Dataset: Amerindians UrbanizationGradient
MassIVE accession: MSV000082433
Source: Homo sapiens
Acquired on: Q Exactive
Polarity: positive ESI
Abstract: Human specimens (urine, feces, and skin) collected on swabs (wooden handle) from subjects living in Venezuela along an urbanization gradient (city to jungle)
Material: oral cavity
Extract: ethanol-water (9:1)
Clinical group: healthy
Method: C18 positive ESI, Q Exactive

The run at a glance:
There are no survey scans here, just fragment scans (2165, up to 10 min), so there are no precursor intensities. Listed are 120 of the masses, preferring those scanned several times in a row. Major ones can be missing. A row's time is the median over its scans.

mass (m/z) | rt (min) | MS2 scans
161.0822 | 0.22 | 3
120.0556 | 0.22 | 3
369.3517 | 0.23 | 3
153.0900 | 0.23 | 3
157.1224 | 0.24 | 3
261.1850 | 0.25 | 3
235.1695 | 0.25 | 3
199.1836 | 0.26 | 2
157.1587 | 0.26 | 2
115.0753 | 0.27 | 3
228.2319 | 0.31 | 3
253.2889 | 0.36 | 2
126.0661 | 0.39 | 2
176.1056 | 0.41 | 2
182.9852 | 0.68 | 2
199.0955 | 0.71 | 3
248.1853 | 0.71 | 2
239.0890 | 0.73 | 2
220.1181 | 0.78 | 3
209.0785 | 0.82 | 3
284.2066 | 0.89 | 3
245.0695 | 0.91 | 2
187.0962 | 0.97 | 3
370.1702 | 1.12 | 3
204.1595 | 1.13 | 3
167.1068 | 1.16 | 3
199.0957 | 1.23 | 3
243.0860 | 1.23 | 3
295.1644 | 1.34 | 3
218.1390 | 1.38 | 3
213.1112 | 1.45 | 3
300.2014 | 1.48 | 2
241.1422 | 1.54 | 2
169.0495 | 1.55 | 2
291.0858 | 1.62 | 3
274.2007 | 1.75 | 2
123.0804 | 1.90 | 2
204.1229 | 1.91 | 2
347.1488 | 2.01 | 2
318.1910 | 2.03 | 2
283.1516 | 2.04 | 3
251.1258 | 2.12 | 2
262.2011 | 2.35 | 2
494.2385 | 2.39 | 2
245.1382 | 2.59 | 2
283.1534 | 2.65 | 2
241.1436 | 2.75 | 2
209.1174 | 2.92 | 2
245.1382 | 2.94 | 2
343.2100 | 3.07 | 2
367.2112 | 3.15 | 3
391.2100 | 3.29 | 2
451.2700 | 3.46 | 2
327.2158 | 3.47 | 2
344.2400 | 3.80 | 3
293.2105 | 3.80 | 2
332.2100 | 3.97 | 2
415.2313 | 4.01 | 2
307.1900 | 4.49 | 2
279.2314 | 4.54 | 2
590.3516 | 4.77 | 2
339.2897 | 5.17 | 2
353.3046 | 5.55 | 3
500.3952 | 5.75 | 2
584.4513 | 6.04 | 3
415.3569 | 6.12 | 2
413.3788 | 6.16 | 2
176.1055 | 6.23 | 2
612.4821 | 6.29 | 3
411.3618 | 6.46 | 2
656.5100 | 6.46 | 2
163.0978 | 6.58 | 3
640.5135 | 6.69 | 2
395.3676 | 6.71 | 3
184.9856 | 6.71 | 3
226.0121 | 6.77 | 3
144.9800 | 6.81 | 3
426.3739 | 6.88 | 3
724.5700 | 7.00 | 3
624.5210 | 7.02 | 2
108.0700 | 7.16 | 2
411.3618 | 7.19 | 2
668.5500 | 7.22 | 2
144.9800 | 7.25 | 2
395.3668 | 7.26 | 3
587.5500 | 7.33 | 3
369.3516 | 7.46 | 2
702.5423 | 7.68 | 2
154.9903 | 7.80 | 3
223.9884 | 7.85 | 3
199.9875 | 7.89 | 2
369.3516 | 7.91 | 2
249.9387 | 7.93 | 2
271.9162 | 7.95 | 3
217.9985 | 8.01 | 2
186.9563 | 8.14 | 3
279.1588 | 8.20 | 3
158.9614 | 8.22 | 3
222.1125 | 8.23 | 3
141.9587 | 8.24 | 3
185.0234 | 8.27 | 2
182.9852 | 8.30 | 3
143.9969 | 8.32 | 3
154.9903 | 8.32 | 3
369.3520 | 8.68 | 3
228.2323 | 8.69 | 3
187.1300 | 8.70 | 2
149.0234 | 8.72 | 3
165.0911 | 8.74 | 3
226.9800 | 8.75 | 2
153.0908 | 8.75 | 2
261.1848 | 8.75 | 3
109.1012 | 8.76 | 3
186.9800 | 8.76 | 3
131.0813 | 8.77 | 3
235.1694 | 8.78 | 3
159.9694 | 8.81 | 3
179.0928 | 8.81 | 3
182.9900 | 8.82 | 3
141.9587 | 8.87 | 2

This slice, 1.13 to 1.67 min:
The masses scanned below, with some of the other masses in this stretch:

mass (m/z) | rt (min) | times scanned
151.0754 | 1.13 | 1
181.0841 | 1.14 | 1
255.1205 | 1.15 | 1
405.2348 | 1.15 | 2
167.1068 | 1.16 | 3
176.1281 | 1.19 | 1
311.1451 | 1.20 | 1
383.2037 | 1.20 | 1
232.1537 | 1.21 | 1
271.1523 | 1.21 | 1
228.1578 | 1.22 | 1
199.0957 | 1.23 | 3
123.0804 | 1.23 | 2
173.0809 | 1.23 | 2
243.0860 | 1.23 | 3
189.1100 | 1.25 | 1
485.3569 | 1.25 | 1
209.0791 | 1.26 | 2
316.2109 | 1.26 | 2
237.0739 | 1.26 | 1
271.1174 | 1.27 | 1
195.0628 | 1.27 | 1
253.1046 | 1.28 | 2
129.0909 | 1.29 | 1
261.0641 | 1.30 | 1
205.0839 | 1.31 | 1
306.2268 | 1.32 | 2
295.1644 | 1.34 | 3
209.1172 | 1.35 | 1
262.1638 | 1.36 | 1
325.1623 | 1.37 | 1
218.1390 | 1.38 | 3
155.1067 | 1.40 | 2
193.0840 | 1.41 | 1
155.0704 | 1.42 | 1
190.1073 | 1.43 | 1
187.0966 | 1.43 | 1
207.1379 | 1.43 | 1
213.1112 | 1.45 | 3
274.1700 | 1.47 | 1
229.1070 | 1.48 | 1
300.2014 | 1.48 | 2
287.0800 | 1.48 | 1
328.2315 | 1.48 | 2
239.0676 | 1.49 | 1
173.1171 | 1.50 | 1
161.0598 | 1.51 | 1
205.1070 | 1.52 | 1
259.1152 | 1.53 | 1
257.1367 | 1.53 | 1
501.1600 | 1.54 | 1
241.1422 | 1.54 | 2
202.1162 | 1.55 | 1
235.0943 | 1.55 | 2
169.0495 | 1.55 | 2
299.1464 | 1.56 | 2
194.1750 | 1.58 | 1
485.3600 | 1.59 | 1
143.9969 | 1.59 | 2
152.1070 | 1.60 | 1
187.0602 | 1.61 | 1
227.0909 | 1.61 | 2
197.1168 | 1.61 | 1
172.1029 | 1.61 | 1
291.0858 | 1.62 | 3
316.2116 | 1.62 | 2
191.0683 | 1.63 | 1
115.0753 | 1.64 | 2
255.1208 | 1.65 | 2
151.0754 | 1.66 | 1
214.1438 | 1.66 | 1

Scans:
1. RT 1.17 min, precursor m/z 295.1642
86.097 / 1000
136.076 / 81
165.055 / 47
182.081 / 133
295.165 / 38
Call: Tentatively H-Leu-Tyr-OH, CC(C)CC(N)C(=O)NC(Cc1ccc(O)cc1)C(=O)O or a related isomer (C15H22N2O4, [M+H]+). Confidence 0.65.
Peak formulas, by exact mass:
- 86.097 = C5H12N+
- 136.076 = C8H10NO+
- 165.055 = C9H9O3+
- 182.081 = C9H12NO3+
- 295.165 = precursor

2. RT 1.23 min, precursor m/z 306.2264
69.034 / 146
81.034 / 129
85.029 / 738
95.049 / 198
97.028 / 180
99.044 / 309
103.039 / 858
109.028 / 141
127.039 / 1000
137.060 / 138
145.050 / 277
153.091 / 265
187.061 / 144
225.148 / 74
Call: Best ion formula, uncertain: C15H32NO5+. Confidence 0.58.
Peak formulas, by exact mass:
- 69.034 = C4H5O+
- 81.034 = C5H5O+
- 85.029 = C4H5O2+
- 95.049 = C6H7O+
- 97.028 = C5H5O2+
- 99.044 = C5H7O2+
- 103.039 = C4H7O3+
- 109.028 = C6H5O2+
- 127.039 = C6H7O3+
- 137.060 = C8H9O2+
- 145.050 = C6H9O4+
- 153.091 = C9H13O2+
- 225.148 = C13H21O3+

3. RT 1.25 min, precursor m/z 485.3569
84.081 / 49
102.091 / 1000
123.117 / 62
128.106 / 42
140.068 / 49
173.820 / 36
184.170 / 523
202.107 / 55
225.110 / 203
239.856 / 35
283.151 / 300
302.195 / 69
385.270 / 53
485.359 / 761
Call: Tentatively CC1(C)CC(OC(=O)CCC(=O)OC2CC(C)(C)N(CCO)C(C)(C)C2)CC(C)(C)N1CCO or a related isomer (C26H48N2O6, [M+H]+). Confidence 0.52.
Peak formulas, by exact mass:
- 84.081 = C5H10N+
- 102.091 = C5H12NO+
- 123.117 = C9H15+
- 128.106 = C7H14NO+
- 184.170 = C11H22NO+
- 202.107 = C9H16NO4+
- 302.195 = C15H28NO5+
- 385.270 = C20H37N2O5+
- 485.359 = precursor
Chance of each structure for C26H48N2O6 [M+H]+:
- CC1(C)CC(OC(=O)CCC(=O)OC2CC(C)(C)N(CCO)C(C)(C)C2)CC(C)(C)N1CCO 0.39
- CCON1C(C)(C)CC(OC(=O)CCC(=O)OC2CC(C)(C)N(OCC)C(C)(C)C2)CC1(C)C 0.06
- other 0.55

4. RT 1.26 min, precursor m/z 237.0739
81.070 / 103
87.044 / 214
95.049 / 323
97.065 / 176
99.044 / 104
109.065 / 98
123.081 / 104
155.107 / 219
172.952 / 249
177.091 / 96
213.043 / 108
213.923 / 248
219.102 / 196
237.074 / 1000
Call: C10H14NaO5+; most likely C10H14O5 as [M+Na]+. No structure assigned. A better scan would help confirm this. Confidence 0.87.
Peak formulas, by exact mass:
- 81.070 = C6H9+
- 87.044 = C4H7O2+
- 95.049 = C6H7O+
- 97.065 = C6H9O+
- 99.044 = C5H7O2+
- 109.065 = C7H9O+
- 237.074 = precursor

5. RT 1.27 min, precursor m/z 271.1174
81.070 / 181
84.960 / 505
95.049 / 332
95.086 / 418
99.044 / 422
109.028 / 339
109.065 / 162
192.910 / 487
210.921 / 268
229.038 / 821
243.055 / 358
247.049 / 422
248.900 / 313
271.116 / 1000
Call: Mass differences fit C6H10O5 to 109.065, C6H8O6 to 95.086. Small ions: 109.065 C7H9O+, 109.028 C6H5O2+, 95.086 C7H11+, 95.049 C6H7O+, 81.070 C6H9+. Formula: undetermined. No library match.

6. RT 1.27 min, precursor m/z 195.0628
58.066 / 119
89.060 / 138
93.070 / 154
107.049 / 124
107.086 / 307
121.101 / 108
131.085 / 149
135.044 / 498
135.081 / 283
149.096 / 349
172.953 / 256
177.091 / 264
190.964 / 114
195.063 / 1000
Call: Small ions: 93.070 C7H9+, 89.060 C4H9O2+, 58.066 C3H8N+. Formula: undetermined. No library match.

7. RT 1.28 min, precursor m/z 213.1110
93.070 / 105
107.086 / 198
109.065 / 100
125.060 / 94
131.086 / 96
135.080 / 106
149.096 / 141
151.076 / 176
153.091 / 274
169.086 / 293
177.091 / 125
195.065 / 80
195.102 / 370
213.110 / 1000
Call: Mass differences fit H2O to 195.102, C2H4O2 to 153.091. Small ions: 149.096 C10H13O+, 125.060 C7H9O2+, 109.065 C7H9O+, 107.086 C8H11+, 93.070 C7H9+. Formula: undetermined. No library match.

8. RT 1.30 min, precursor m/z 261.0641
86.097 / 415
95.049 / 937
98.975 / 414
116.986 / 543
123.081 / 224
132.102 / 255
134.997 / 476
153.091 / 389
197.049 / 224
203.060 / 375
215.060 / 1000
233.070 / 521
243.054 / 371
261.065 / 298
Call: Likely metal adduct ion. Confidence 0.63.

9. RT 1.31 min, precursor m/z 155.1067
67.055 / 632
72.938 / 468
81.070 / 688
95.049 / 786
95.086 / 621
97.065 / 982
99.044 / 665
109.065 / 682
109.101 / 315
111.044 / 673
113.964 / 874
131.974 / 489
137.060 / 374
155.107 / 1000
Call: C9H15O2+; most likely C9H14O2 as [M+H]+. No structure assigned. Confidence 0.90.
Peak formulas, by exact mass:
- 67.055 = C5H7+ (C4H8O2 lost)
- 81.070 = C6H9+ (C3H6O2 lost)
- 95.049 = C6H7O+ (C3H8O lost)
- 95.086 = C7H11+ (C2H4O2 lost)
- 97.065 = C6H9O+ (C3H6O lost)
- 99.044 = C5H7O2+ (C4H8 lost)
- 109.065 = C7H9O+ (C2H6O lost)
- 109.101 = C8H13+ (CH2O2 lost)
- 111.044 = C6H7O2+ (C3H8 lost)
- 155.107 = precursor

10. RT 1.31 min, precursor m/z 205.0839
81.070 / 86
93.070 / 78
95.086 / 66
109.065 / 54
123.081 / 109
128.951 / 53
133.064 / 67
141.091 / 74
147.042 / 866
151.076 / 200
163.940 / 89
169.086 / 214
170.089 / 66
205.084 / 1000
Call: Best ion formula, uncertain: C10H14NaO3+. Confidence 0.78.
Peak formulas, by exact mass:
- 81.070 = C6H9+
- 93.070 = C7H9+
- 95.086 = C7H11+
- 109.065 = C7H9O+ (C3H5NaO2 lost)
- 133.064 = C9H9O+
- 141.091 = C8H13O2+ (C2HNaO lost)
- 147.042 = C7H8NaO2+ (C3H6O lost)
- 151.076 = C9H11O2+ (CH3NaO lost)
- 169.086 = C9H13O3+ (CHNa lost)
- 205.084 = precursor

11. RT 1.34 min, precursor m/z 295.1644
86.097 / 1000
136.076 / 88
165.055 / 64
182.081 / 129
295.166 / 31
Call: Tentatively H-Leu-Tyr-OH, CC(C)CC(N)C(=O)NC(Cc1ccc(O)cc1)C(=O)O or a related isomer (C15H22N2O4, [M+H]+). Confidence 0.65.
Peak formulas, by exact mass:
- 86.097 = C5H12N+
- 136.076 = C8H10NO+
- 165.055 = C9H9O3+
- 182.081 = C9H12NO3+
- 295.166 = precursor

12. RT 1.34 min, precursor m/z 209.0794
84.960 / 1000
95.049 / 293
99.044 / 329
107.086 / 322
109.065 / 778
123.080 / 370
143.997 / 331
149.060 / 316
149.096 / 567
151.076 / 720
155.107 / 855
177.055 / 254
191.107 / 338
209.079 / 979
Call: Best ion formula, uncertain: C9H14NaO4+. This ion alone may not settle the call. Confidence 0.84.
Peak formulas, by exact mass:
- 95.049 = C6H7O+
- 99.044 = C5H7O2+
- 107.086 = C8H11+
- 109.065 = C7H9O+
- 149.060 = C9H9O2+
- 151.076 = C9H11O2+
- 209.079 = precursor

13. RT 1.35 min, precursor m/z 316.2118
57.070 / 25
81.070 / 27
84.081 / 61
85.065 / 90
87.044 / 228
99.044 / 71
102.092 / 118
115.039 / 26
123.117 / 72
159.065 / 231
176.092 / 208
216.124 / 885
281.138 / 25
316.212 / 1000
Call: [M+H]+ of C16H29NO5; best candidate, uncertain: COC(=O)CCC(=O)OCCN1C(C)(C)CC(O)CC1(C)C. Confidence 0.63.
Peak formulas, by exact mass:
- 84.081 = C5H10N+
- 85.065 = C5H9O+
- 87.044 = C4H7O2+
- 99.044 = C5H7O2+
- 102.092 = C5H12NO+
- 123.117 = C9H15+
- 159.065 = C7H11O4+
- 176.092 = C7H14NO4+
- 216.124 = C10H18NO4+
- 316.212 = precursor
Chance of each structure for C16H29NO5 [M+H]+:
- COC(=O)CCC(=O)OCCN1C(C)(C)CC(O)CC1(C)C 0.63
- C=C(CC(=O)OC)OOCCN1C(C)(C)CC(O)CC1(C)C 0.06
- COC(=O)CCC(=O)OCCN1C(C)(C)CCC(O)C1(C)C 0.03
- other 0.28

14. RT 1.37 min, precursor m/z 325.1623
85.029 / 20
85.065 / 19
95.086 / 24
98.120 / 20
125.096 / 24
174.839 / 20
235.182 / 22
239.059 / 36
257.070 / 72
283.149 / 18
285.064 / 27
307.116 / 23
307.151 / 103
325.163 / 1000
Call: Best ion formula, uncertain: C15H26NaO6+.

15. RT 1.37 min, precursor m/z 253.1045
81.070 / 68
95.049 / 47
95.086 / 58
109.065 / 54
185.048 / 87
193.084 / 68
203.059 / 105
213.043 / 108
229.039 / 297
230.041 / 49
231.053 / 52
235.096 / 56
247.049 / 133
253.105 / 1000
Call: Ion formula C11H18NaO5+; adduct and structure open. A better scan would help confirm this.

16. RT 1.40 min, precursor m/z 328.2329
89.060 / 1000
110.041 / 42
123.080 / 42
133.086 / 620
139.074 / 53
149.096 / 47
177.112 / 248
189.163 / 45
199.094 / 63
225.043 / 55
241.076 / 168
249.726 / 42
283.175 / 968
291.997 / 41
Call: [M+NH4]+ of C14H30O7; best candidate, uncertain: CCOCCOCCOCCOCCOCCOCCO. Confidence 0.61. Class: Organooxygen compounds.
Peak formulas, by exact mass:
- 89.060 = C4H9O2+
- 149.096 = C10H13O+
- 177.112 = C8H17O4+
- 283.175 = C12H27O7+ (C2H7N lost)
Chance of each structure for C14H30O7 [M+NH4]+:
- CCOCCOCCOCCOCCOCCOCCO 0.61
- other 0.39

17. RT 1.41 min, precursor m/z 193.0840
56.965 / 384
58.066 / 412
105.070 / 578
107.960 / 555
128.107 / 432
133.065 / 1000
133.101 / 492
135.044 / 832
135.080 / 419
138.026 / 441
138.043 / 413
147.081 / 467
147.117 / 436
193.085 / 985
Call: Best ion formula, uncertain: C9H14NaO3+. This spectrum alone may not be enough to confirm it.

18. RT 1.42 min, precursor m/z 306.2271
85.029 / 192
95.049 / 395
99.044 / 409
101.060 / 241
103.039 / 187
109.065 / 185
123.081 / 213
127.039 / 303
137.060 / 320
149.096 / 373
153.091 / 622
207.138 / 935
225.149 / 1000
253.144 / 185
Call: C15H32NO5+; most likely C15H28O5 as [M+NH4]+. No structure assigned. A better scan would help confirm this. Confidence 0.79.
Peak formulas, by exact mass:
- 85.029 = C4H5O2+
- 95.049 = C6H7O+
- 99.044 = C5H7O2+
- 101.060 = C5H9O2+
- 103.039 = C4H7O3+
- 109.065 = C7H9O+
- 127.039 = C6H7O3+
- 137.060 = C8H9O2+
- 149.096 = C10H13O+
- 153.091 = C9H13O2+
- 207.138 = C13H19O2+
- 225.149 = C13H21O3+

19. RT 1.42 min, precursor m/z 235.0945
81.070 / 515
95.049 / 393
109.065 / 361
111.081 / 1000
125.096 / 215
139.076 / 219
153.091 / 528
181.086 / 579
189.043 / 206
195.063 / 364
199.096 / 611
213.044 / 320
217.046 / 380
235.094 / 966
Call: Best ion formula, uncertain: C11H16NaO4+. Confidence 0.56.
Peak formulas, by exact mass:
- 81.070 = C6H9+
- 95.049 = C6H7O+
- 109.065 = C7H9O+
- 111.081 = C7H11O+
- 139.076 = C8H11O2+ (C3H5NaO2 lost)
- 153.091 = C9H13O2+ (C2H3NaO2 lost)
- 181.086 = C10H13O3+ (CH3NaO lost)
- 195.063 = C8H12NaO4+ (C3H4 lost)
- 199.096 = C10H15O4+ (CHNa lost)
- 235.094 = precursor

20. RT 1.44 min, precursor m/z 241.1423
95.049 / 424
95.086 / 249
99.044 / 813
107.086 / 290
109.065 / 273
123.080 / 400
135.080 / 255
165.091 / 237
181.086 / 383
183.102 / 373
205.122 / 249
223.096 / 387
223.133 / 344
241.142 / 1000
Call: Mass differences fit H2O to 223.133, 2 H2O to 205.122, C6H10O4 to 95.086. Candidate ion formulas, none certain: C13H21O4+ 0.80. If C13H21O4+: assigned product ions: 223.133 C13H19O3+, 205.122 C13H17O2+, 183.102 C10H15O3+, 181.086 C10H13O3+, 165.091 C10H13O2+, 109.065 C7H9O+, 107.086 C8H11+, 99.044 C5H7O2+, 95.086 C7H11+, 95.049 C6H7O+. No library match.

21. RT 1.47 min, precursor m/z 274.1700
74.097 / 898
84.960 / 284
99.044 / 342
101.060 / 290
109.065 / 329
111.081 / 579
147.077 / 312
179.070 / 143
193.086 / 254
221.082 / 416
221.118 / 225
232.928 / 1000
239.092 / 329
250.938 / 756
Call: Small ions: 111.081 C7H11O+, 109.065 C7H9O+, 74.097 C4H12N+. Formula: undetermined. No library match.

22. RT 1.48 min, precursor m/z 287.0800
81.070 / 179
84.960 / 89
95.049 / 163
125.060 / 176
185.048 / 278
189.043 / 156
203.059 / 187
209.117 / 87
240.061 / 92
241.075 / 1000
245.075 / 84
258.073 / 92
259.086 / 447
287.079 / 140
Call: Likely metal adduct ion. Confidence 0.51.

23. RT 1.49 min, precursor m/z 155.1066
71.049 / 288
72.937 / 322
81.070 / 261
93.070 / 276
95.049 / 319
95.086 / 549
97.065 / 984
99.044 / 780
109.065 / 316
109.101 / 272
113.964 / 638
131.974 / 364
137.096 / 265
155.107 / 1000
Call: C9H15O2+; most likely C9H14O2 as [M+H]+. No structure assigned. Confidence 0.86.
Peak formulas, by exact mass:
- 71.049 = C4H7O+ (C5H8O lost)
- 81.070 = C6H9+ (C3H6O2 lost)
- 93.070 = C7H9+ (C2H6O2 lost)
- 95.049 = C6H7O+ (C3H8O lost)
- 95.086 = C7H11+ (C2H4O2 lost)
- 97.065 = C6H9O+ (C3H6O lost)
- 99.044 = C5H7O2+ (C4H8 lost)
- 109.065 = C7H9O+ (C2H6O lost)
- 109.101 = C8H13+ (CH2O2 lost)
- 137.096 = C9H13O+ (H2O lost)
- 155.107 = precursor

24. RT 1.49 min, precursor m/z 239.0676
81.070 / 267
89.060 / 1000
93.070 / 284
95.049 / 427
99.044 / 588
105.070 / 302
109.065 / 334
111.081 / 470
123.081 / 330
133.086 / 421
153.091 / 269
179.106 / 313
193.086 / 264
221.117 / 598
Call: C10H16KO4+; most likely C10H16O4 as [M+K]+. No structure assigned. Confidence 0.77.
Peak formulas, by exact mass:
- 81.070 = C6H9+
- 89.060 = C4H9O2+
- 93.070 = C7H9+
- 95.049 = C6H7O+
- 99.044 = C5H7O2+
- 105.070 = C8H9+
- 109.065 = C7H9O+
- 111.081 = C7H11O+
- 153.091 = C9H13O2+ (CH3KO2 lost)

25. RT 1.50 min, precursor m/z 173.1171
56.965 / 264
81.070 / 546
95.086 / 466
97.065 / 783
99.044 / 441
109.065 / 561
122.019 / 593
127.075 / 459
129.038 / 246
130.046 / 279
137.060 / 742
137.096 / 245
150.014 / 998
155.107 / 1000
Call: C9H17O3+; most likely C9H16O3 as [M+H]+. No structure assigned. Confidence 0.85.
Peak formulas, by exact mass:
- 81.070 = C6H9+ (C3H8O3 lost)
- 95.086 = C7H11+ (C2H6O3 lost)
- 97.065 = C6H9O+ (C3H8O2 lost)
- 99.044 = C5H7O2+ (C4H10O lost)
- 109.065 = C7H9O+
- 127.075 = C7H11O2+ (C2H6O lost)
- 137.096 = C9H13O+ (2 H2O lost)
- 155.107 = C9H15O2+ (H2O lost)

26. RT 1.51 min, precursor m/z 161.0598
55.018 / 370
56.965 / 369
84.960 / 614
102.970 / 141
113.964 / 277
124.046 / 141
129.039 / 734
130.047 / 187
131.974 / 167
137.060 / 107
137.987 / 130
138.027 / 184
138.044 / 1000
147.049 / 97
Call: Best ion formula, uncertain: C10H9O2+. This ion alone may not settle the call. Some main peaks are unassigned, so the spectrum may be mixed.

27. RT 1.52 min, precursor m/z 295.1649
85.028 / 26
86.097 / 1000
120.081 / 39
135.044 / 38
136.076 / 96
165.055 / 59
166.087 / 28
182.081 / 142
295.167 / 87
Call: Tentatively H-Leu-Tyr-OH, CC(C)CC(N)C(=O)NC(Cc1ccc(O)cc1)C(=O)O or a related isomer (C15H22N2O4, [M+H]+). Confidence 0.64.
Peak formulas, by exact mass:
- 86.097 = C5H12N+
- 136.076 = C8H10NO+
- 165.055 = C9H9O3+
- 182.081 = C9H12NO3+
- 295.167 = precursor

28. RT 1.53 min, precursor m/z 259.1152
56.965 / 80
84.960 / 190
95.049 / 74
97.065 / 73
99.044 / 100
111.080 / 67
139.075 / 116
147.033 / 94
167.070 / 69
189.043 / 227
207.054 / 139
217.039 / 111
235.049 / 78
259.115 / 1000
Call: Small ions: 97.065 C6H9O+, 95.049 C6H7O+. Formula: undetermined. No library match.

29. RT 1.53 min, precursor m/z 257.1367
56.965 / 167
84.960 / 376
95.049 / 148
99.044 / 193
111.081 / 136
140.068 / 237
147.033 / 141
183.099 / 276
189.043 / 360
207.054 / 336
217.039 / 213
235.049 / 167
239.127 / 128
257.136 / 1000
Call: Mass differences fit H2O to 239.127. Small ions: 111.081 C7H11O+, 99.044 C5H7O2+, 95.049 C6H7O+. Formula: undetermined. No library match.

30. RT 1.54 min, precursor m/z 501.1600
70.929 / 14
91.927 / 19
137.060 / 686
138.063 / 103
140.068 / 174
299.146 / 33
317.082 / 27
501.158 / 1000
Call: Tentatively Kelampayoside A, COc1cc(OC2OC(COC3OCC(O)(CO)C3O)C(O)C(O)C2O)cc(OC)c1OC or a related isomer (C20H30O13, [M+Na]+). Confidence 0.65.
Peak formulas, by exact mass:
- 137.060 = C8H9O2+
- 299.146 = C13H24NaO6+
- 501.158 = precursor
Chance of each structure for C20H30O13 [M+Na]+:
- Kelampayoside A, COc1cc(OC2OC(COC3OCC(O)(CO)C3O)C(O)C(O)C2O)cc(OC)c1OC 0.14
- COc1cc(OC2OC(COC3OCC(O)C(O)C3O)C(O)C(O)C2O)cc(OC)c1OC 0.04
- other 0.82

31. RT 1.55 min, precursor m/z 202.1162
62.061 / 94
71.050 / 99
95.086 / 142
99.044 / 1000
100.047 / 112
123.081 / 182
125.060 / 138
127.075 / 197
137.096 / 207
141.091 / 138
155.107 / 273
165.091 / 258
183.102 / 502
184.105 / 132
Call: C10H17O4+; most likely C10H16O4 as [M+H]+. No structure assigned. The selected precursor is its M+1 isotope peak. Confidence 0.83.

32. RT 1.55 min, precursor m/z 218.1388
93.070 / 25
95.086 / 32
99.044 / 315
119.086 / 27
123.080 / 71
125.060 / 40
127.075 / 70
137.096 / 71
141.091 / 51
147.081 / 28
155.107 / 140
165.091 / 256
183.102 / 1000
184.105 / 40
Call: C10H20NO4+; most likely C10H16O4 as [M+NH4]+. No structure assigned. Confidence 0.99.
Peak formulas, by exact mass:
- 99.044 = C5H7O2+
- 127.075 = C7H11O2+ (C3H9NO2 lost)
- 137.096 = C9H13O+
- 141.091 = C8H13O2+ (C2H7NO2 lost)
- 155.107 = C9H15O2+ (CH5NO2 lost)
- 165.091 = C10H13O2+ (2 H2O + NH3 lost)
- 183.102 = C10H15O3+ (H2O + NH3 lost)
Chance of each structure for C10H16O4 [M+NH4]+:
- 6,9-dioxo-decanoic acid, CC(=O)CCC(=O)CCCCC(=O)O 0.18
- other 0.82

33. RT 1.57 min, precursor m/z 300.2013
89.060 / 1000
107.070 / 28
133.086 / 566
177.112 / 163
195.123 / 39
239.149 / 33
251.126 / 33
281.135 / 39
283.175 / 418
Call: Best structure, with high confidence: Hexaethylene glycol, OCCOCCOCCOCCOCCOCCO (C12H26O7, [M+NH4]+). Confidence 0.94. Class: Organooxygen compounds.
Peak formulas, by exact mass:
- 89.060 = C4H9O2+ (*CCOCCO)
- 283.175 = C12H27O7+ (NH3 lost)
Chance of each structure for C12H26O7 [M+NH4]+:
- Hexaethylene glycol, OCCOCCOCCOCCOCCOCCO 0.94
- other 0.06

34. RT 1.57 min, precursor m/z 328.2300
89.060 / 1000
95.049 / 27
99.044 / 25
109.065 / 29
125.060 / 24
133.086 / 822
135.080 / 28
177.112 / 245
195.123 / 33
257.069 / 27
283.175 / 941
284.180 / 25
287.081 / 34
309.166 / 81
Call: Small ions: 89.060 C4H9O2+. Formula: undetermined. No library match.

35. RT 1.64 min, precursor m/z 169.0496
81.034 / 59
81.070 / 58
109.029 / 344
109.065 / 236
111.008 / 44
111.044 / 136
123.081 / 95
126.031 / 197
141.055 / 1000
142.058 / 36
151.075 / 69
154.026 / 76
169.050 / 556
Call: C8H9O4+; most likely C8H8O4 as [M+H]+. No structure assigned. Confidence 0.82.
Peak formulas, by exact mass:
- 81.034 = C5H5O+ (C3H4O3 lost)
- 81.070 = C6H9+ (C2O4 lost)
- 109.029 = C6H5O2+ (C2H4O2 lost)
- 111.008 = C5H3O3+ (C3H6O lost)
- 111.044 = C6H7O2+ (C2H2O2 lost)
- 126.031 = C6H6O3+•
- 141.055 = C7H9O3+ (CO lost)
- 169.050 = precursor

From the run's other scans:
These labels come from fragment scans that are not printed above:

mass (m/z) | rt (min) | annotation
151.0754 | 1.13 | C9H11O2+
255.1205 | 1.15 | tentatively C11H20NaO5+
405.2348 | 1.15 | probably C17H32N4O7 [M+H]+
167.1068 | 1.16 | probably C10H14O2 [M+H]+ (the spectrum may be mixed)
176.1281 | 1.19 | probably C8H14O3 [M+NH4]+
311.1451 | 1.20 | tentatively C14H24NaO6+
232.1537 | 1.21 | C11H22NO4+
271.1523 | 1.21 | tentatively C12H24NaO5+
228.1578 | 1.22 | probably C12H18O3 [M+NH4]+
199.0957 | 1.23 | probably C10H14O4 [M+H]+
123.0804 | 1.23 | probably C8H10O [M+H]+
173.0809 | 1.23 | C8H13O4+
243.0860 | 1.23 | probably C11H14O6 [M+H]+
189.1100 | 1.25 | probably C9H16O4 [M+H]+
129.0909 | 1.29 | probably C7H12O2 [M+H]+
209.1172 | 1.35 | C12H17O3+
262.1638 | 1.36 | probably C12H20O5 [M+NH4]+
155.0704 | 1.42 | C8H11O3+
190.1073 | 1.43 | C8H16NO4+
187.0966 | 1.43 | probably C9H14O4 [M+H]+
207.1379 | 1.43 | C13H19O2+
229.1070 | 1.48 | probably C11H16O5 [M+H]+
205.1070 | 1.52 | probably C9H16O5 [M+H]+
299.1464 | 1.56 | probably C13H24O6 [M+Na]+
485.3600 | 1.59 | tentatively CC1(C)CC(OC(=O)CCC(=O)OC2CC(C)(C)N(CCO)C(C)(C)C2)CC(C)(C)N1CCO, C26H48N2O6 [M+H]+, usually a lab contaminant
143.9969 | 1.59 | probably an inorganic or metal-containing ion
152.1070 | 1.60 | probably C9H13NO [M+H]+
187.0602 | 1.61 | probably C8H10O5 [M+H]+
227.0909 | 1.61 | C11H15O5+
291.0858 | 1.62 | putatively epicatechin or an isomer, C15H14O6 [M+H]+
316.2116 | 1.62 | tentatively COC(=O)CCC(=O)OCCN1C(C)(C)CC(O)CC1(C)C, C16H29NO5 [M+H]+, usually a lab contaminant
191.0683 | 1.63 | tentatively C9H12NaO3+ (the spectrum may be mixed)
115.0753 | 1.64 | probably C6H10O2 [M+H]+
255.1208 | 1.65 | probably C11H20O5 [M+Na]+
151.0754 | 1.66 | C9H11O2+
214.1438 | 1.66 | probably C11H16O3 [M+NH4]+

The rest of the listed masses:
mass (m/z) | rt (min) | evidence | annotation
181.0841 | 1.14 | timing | probably [M+Na]+ of the molecule that gives 176.1281 (C8H14O3)
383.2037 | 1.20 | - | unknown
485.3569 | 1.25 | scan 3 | tentatively CC1(C)CC(OC(=O)CCC(=O)OC2CC(C)(C)N(CCO)C(C)(C)C2)CC(C)(C)N1CCO or an isomer, C26H48N2O6 [M+H]+, usually a lab contaminant
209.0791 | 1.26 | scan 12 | tentatively C9H14NaO4+
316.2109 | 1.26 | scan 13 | tentatively COC(=O)CCC(=O)OCCN1C(C)(C)CC(O)CC1(C)C, C16H29NO5 [M+H]+, usually a lab contaminant
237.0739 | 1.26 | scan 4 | probably C10H14O5 [M+Na]+
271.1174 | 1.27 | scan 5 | unknown
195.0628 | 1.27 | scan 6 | unknown
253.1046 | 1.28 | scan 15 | probably C11H18NaO5+
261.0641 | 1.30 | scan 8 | probably a metal adduct ion
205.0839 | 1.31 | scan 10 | tentatively C10H14NaO3+
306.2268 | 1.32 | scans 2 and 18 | probably C15H28O5 [M+NH4]+
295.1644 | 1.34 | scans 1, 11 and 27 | tentatively H-Leu-Tyr-OH or an isomer, C15H22N2O4 [M+H]+
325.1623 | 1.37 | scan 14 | tentatively C15H26NaO6+
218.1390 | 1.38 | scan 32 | probably C10H16O4 [M+NH4]+
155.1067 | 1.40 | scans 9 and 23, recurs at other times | probably C9H14O2 [M+H]+ (perhaps background, or a peak's tail)
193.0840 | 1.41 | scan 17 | tentatively C9H14NaO3+
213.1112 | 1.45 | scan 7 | unknown
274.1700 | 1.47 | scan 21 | unknown
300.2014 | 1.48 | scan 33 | Hexaethylene glycol, C12H26O7 [M+NH4]+, usually a lab contaminant
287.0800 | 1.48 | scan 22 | probably a metal adduct ion
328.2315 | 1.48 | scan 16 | tentatively CCOCCOCCOCCOCCOCCOCCO, C14H30O7 [M+NH4]+, usually a lab contaminant
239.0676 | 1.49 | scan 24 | probably C10H16O4 [M+K]+
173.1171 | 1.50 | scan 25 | probably C9H16O3 [M+H]+
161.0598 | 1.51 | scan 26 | tentatively C10H9O2+ (the spectrum may be mixed)
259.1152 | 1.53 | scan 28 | unknown
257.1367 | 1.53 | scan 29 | unknown
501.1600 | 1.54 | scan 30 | tentatively Kelampayoside A or an isomer, C20H30O13 [M+Na]+
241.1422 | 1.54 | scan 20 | unknown
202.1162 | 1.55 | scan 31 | perhaps an isotope peak of C10H17O4+
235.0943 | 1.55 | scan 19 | tentatively C11H16NaO4+
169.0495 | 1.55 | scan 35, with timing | probably [M+H-H2O]+ of the molecule that gives 187.0602 (C8H10O5)
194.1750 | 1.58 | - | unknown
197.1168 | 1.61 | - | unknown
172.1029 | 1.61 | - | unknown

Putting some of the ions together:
- At 1.19 min, 2 masses probably come from one molecule, C8H14O3: 176.1281 [M+NH4]+ and 181.0841 [M+Na]+.
- At 1.61 min, 2 masses probably come from one molecule, C8H10O5: 187.0602 [M+H]+ and 169.0495 [M+H-H2O]+.